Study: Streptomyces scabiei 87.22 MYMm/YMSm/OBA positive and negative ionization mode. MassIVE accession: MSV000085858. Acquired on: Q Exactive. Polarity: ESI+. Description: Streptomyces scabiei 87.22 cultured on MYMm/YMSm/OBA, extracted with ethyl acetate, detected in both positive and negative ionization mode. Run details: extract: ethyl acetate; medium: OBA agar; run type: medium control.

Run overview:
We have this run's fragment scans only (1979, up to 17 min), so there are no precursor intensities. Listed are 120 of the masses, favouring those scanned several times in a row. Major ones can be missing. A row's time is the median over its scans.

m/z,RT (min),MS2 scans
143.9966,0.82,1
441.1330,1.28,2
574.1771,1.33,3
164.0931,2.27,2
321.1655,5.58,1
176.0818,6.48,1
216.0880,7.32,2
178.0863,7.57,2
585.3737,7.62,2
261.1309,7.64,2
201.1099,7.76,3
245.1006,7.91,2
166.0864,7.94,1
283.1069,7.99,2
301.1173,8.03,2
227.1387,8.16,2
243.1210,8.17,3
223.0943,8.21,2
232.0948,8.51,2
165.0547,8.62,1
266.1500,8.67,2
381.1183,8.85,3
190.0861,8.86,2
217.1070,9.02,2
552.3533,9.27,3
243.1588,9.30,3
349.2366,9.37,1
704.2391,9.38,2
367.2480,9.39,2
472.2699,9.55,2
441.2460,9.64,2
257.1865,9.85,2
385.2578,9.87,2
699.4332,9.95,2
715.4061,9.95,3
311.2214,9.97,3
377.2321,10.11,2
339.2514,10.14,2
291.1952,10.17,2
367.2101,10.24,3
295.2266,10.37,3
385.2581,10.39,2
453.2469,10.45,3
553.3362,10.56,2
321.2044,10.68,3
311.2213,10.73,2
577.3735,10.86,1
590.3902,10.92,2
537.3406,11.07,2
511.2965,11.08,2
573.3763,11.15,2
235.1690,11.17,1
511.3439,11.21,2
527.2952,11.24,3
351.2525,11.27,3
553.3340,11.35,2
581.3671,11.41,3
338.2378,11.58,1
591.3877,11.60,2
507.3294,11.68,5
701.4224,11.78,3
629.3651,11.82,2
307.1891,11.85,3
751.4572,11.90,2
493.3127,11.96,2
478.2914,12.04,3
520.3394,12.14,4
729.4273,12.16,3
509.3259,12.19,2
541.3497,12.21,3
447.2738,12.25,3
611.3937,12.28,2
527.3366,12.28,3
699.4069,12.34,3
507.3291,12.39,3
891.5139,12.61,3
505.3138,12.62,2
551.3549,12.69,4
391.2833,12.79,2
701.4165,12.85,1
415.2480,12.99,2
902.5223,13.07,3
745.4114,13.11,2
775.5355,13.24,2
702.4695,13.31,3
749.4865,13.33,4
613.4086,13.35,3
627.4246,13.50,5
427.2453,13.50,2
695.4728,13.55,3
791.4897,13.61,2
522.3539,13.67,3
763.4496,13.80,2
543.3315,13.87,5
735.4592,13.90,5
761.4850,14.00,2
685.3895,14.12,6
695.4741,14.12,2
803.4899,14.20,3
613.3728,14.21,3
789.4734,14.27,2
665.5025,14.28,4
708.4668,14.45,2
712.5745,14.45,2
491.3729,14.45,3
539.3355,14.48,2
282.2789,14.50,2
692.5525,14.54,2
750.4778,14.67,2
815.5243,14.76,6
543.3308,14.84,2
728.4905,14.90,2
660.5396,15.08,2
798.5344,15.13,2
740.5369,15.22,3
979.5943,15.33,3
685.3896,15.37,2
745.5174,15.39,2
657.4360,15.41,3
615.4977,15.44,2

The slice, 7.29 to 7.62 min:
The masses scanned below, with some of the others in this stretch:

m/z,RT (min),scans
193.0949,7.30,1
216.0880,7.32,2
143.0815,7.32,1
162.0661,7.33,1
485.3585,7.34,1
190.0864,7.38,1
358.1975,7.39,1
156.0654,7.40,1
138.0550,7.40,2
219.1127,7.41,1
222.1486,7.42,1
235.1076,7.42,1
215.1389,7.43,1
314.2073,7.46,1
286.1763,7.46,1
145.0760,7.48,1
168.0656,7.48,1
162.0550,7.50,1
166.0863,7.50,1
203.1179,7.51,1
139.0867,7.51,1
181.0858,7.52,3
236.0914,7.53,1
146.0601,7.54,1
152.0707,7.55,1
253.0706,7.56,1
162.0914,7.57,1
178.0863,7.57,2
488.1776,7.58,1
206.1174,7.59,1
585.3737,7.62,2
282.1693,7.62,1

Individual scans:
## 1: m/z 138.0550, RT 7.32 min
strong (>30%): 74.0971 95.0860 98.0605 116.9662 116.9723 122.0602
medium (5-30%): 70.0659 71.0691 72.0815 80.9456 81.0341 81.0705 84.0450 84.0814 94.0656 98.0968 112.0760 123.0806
Precursor loses CO2 to 94.0656. Fragments: 94.0656 C6H8N+, 81.0341 C5H5O+. Ion formula probably C7H8NO2+. Much of the strong signal is not assigned to this ion.

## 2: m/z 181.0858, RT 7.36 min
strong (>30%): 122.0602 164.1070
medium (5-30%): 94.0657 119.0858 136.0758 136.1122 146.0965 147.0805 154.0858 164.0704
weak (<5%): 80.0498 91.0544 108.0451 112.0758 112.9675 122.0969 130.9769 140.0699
Ion formula probably C10H13O3+. Much of the strong signal is not assigned to this ion.

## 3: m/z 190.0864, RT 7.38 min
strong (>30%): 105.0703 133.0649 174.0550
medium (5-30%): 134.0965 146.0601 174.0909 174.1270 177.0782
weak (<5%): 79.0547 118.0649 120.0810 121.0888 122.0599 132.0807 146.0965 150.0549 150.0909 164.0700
Peaks explained: 174.0550 C10H8NO2+, 146.0601 C9H8NO+, 133.0649 C9H9O+, 105.0703 C8H9+. Composition C11H12NO2+; not identified further.

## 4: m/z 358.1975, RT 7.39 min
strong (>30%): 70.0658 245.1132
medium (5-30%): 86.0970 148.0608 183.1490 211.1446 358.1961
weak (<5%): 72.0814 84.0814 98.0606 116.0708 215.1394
Peaks explained: 245.1132 C10H17N2O5+, 86.0970 C5H12N+, 70.0658 C4H8N+. [M+H]+ of C16H27N3O6; a weak lead is Ile-Pro-Glu, CCC(C)C(N)C(=O)N1CCCC1C(=O)NC(CCC(=O)O)C(=O)O or something close to it.
Candidates for C16H27N3O6 [M+H]+, with the chance of each:
Ile-Pro-Glu, CCC(C)C(N)C(=O)N1CCCC1C(=O)NC(CCC(=O)O)C(=O)O, p=0.13
Leu-Pro-Glu, CC(C)CC(N)C(=O)N1CCCC1C(=O)NC(CCC(=O)O)C(=O)O, p=0.10
something else, p=0.77

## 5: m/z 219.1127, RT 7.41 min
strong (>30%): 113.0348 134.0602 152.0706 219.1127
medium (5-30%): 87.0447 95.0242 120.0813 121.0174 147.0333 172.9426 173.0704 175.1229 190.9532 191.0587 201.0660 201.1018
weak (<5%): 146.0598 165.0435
Precursor loses H2O to 201.1018. Fragment formulas: 152.0706 C8H10NO2+, 134.0602 C8H8NO+, 113.0348 C4H5N2O2+. Ion C12H15N2O2+, likely [M+H]+ of C12H14N2O2; structure open.

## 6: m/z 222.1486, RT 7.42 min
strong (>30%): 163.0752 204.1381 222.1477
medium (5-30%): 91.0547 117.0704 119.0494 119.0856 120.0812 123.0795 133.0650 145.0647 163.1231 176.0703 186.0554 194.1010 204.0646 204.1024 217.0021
Precursor loses H2O to 204.1381, C3H9N to 163.0752. By mass alone: 163.1231 C10H15N2+, 120.0812 C8H10N+, 119.0856 C9H11+, 117.0704 C9H9+, 91.0547 C7H7+.

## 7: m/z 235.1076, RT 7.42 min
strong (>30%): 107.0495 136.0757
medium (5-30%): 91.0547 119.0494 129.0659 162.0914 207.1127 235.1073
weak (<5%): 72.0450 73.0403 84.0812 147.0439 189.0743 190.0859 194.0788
Precursor loses CO to 207.1127. Assigned ions: 207.1127 C11H15N2O2+, 162.0914 C10H12NO+, 136.0757 C8H10NO+, 129.0659 C5H9N2O2+, 119.0494 C8H7O+, 107.0495 C7H7O+. [M+H]+ of C12H14N2O3; a weak lead is cyclo(L-Tyr-Ala), CC1NC(=O)C(Cc2ccc(O)cc2)NC1=O or something close to it.

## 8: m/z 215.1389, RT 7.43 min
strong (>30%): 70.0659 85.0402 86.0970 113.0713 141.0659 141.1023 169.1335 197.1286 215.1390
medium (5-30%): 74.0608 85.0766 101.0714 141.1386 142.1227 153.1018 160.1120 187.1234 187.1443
Fragment formulas: 169.1335 C9H17N2O+, 141.1023 C7H13N2O+, 86.0970 C5H12N+. Composition C10H19N2O3+; not identified further.

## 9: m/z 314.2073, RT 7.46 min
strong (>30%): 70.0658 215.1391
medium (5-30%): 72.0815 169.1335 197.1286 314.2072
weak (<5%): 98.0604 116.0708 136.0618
Fragment formulas: 215.1391 C10H19N2O3+, 197.1286 C10H17N2O2+, 169.1335 C9H17N2O+, 72.0815 C4H10N+, 70.0658 C4H8N+. Ion C15H28N3O4+, likely [M+H]+ of C15H27N3O4; structure open.
Candidates for C15H27N3O4 [M+H]+, with the chance of each:
Val-Pro-Val, CC(C)C(N)C(=O)N1CCCC1C(=O)NC(C(=O)O)C(C)C, p=0.22
Pro-Val-Val, CC(C)C(NC(=O)C(NC(=O)C1CCCN1)C(C)C)C(=O)O, p=0.08
Val-Val-Pro, CC(C)C(N)C(=O)NC(C(=O)N1CCCC1C(=O)O)C(C)C, p=0.06
something else, p=0.64

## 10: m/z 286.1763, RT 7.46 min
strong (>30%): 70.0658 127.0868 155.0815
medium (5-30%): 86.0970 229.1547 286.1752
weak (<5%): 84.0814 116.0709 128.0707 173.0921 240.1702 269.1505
Assigned ions: 229.1547 C11H21N2O3+, 155.0815 C7H11N2O2+, 127.0868 C6H11N2O+, 116.0709 C5H10NO2+, 86.0970 C5H12N+, 70.0658 C4H8N+. Ion C13H24N3O4+, likely [M+H]+ of C13H23N3O4; structure open.
Candidates for C13H23N3O4 [M+H]+, with the chance of each:
Gly-Pro-Ile, CCC(C)C(NC(=O)C1CCCN1C(=O)CN)C(=O)O, p=0.16
Gly-Pro-Leu, CC(C)CC(NC(=O)C1CCCN1C(=O)CN)C(=O)O, p=0.10
something else, p=0.74

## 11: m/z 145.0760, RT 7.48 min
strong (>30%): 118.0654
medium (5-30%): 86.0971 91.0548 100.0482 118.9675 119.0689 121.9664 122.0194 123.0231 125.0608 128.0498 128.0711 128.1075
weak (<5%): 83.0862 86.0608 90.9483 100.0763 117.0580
Peaks explained: 128.0498 C9H6N+, 118.0654 C8H8N+, 91.0548 C7H7+. Ion C9H9N2+, likely [M+H]+ of C9H8N2; structure open.

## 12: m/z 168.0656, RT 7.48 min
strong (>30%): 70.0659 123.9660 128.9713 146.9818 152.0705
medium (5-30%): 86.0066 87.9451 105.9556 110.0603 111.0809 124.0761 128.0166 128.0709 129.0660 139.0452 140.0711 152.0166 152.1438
Precursor loses CO to 140.0711, CO2 to 124.0761. Assigned ions: 124.0761 C7H10NO+, 110.0603 C6H8NO+, 70.0659 C4H8N+. Ion formula probably C8H10NO3+. Much of the strong signal is not assigned to this ion.

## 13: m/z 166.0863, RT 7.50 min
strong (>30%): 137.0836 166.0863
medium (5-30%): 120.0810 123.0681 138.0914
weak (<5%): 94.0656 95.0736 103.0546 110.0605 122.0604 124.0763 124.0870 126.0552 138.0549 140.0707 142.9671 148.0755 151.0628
Peaks explained: 138.0914 C8H12NO+, 138.0549 C7H8NO2+, 120.0810 C8H10N+. Ion C9H12NO2+, likely [M+H]+ of C9H11NO2; structure open.

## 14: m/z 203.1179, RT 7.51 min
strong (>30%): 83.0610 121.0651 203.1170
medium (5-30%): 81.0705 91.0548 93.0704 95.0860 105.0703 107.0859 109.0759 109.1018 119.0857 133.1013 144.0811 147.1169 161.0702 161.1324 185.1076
Assigned product ions: 147.1169 C11H15+, 133.1013 C10H13+, 121.0651 C8H9O+, 119.0857 C9H11+, 95.0860 C7H11+, 83.0610 C4H7N2+. Composition C12H15N2O+; not identified further.

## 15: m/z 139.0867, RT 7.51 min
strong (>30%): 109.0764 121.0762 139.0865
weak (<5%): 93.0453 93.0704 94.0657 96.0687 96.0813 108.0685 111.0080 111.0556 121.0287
Peaks explained: 121.0762 C7H9N2+, 111.0556 C5H7N2O+, 109.0764 C6H9N2+. Ion C7H11N2O+, likely [M+H]+ of C7H10N2O; structure open.
Candidates for C7H10N2O [M+H]+, with the chance of each:
2-(3-methylpyrazin-2-yl)ethanol, Cc1nccnc1CCO, p=0.30
2-(6-methylpyrazin-2-yl)ethanol, Cc1cncc(CCO)n1, p=0.21
2-(5-methylpyrazin-2-yl)ethanol, Cc1cnc(CCO)cn1, p=0.05
3-(2-methyl-1H-imidazol-5-yl)prop-2-en-1-ol, Cc1ncc(C=CCO)[nH]1, p=0.03
something else, p=0.41

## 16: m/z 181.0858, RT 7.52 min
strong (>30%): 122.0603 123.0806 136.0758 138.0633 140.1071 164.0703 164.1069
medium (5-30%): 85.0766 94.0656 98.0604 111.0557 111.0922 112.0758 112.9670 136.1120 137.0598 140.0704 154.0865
Fragments: 137.0598 C8H9O2+, 123.0806 C8H11O+. Ion formula probably C10H13O3+. Much of the strong signal is not assigned to this ion.

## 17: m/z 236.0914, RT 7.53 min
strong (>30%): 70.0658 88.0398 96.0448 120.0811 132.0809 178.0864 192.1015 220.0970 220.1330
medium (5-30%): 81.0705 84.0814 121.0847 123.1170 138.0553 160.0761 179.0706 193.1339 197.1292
Precursor loses CO2 to 192.1015. Fragment formulas: 192.1015 C11H14NO2+, 178.0864 C10H12NO2+, 96.0448 C5H6NO+. Ion formula probably C12H14NO4+.

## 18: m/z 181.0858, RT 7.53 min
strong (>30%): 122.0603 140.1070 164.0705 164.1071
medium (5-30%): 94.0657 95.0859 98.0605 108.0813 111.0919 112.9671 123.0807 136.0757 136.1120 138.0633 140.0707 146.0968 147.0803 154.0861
Peaks explained: 123.0807 C8H11O+, 95.0859 C7H11+. Ion formula probably C10H13O3+. Much of the strong signal is not assigned to this ion.

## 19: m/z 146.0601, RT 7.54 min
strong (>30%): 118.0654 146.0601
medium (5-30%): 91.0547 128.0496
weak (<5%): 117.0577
Fragments: 128.0496 C9H6N+, 118.0654 C8H8N+, 91.0547 C7H7+. Composition C9H8NO+; not identified further.

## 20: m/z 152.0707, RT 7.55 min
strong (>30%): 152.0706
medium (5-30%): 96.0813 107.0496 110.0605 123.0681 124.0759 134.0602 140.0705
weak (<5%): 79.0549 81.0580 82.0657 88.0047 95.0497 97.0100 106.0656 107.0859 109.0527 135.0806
Assigned product ions: 134.0602 C8H8NO+, 124.0759 C7H10NO+, 110.0605 C6H8NO+, 107.0496 C7H7O+, 96.0813 C6H10N+, 79.0549 C6H7+. Composition C8H10NO2+; not identified further.

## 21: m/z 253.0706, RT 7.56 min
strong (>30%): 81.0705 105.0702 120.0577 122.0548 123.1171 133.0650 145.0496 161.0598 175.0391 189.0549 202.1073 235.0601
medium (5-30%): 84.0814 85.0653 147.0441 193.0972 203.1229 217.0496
Precursor loses H2O to 235.0601, 2 H2O to 217.0496, CH2O2 + H2O to 189.0549. By mass alone: 145.0496 C6H9O4+, 105.0702 C8H9+, 85.0653 C5H9O+, 81.0705 C6H9+.

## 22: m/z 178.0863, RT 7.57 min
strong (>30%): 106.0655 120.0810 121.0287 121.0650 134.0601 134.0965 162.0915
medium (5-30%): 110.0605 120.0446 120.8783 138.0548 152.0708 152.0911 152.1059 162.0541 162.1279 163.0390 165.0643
Precursor loses CO2 to 134.0965. Fragment formulas: 121.0650 C8H9O+, 120.0810 C8H10N+, 106.0655 C7H8N+. Ion C10H12NO2+, likely [M+H]+ of C10H11NO2; structure open.

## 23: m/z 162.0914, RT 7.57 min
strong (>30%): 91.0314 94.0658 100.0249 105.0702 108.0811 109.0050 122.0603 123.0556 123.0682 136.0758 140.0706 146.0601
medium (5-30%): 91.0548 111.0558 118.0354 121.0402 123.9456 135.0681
Ion C10H12NO+, likely [M+H]+ of C10H11NO; structure open. Much of the strong signal is not assigned to this ion.

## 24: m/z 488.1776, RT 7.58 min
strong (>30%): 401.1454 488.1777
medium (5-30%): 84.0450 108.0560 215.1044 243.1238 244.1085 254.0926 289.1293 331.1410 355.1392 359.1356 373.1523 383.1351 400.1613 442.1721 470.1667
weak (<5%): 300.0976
Precursor loses CH2O2 to 442.1721, C5H7NO3 to 359.1356. Assigned product ions: 470.1667 C22H24N5O7+, 442.1721 C21H24N5O6+, 401.1454 C19H21N4O6+. Ion formula probably C22H26N5O8+.

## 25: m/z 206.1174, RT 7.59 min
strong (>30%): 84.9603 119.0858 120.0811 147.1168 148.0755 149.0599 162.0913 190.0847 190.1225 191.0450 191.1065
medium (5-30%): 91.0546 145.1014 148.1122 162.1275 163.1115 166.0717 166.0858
Assigned ions: 162.0913 C10H12NO+, 149.0599 C9H9O2+, 148.0755 C9H10NO+, 147.1168 C11H15+, 120.0811 C8H10N+, 119.0858 C9H11+. Composition C12H16NO2+; not identified further.

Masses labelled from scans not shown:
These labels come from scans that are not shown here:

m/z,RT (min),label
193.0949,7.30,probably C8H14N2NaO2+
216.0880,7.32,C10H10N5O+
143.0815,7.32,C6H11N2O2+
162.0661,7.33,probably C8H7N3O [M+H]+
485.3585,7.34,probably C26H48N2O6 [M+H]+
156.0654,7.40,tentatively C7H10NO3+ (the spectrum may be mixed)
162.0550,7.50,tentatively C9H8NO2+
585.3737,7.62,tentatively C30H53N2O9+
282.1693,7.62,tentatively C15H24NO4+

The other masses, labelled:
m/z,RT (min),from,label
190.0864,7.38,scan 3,C11H12NO2+
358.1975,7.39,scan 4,"tentatively Ile-Pro-Glu or an isomer, C16H27N3O6 [M+H]+"
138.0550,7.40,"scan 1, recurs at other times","tentatively C7H8NO2+ (the spectrum may be mixed) (perhaps background, or a peak's tail)"
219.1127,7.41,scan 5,probably C12H14N2O2 [M+H]+
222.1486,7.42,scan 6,no label
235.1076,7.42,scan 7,"tentatively cyclo(L-Tyr-Ala) or an isomer, C12H14N2O3 [M+H]+"
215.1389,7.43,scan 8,C10H19N2O3+
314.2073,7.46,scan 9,probably C15H27N3O4 [M+H]+
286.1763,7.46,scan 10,probably C13H23N3O4 [M+H]+
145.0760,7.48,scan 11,probably C9H8N2 [M+H]+
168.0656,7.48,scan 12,tentatively C8H10NO3+ (the spectrum may be mixed)
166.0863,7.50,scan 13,probably C9H11NO2 [M+H]+
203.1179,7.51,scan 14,C12H15N2O+
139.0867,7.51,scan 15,probably C7H10N2O [M+H]+
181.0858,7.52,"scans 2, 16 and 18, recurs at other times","tentatively C10H13O3+ (the spectrum may be mixed) (perhaps background, or a peak's tail)"
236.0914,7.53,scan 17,tentatively C12H14NO4+
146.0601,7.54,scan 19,C9H8NO+
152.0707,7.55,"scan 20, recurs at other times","C8H10NO2+ (perhaps background, or a peak's tail)"
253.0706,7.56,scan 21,no label
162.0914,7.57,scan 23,probably C10H11NO [M+H]+ (the spectrum may be mixed)
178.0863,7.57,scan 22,probably C10H11NO2 [M+H]+
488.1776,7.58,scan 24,tentatively C22H26N5O8+
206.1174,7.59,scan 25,C12H16NO2+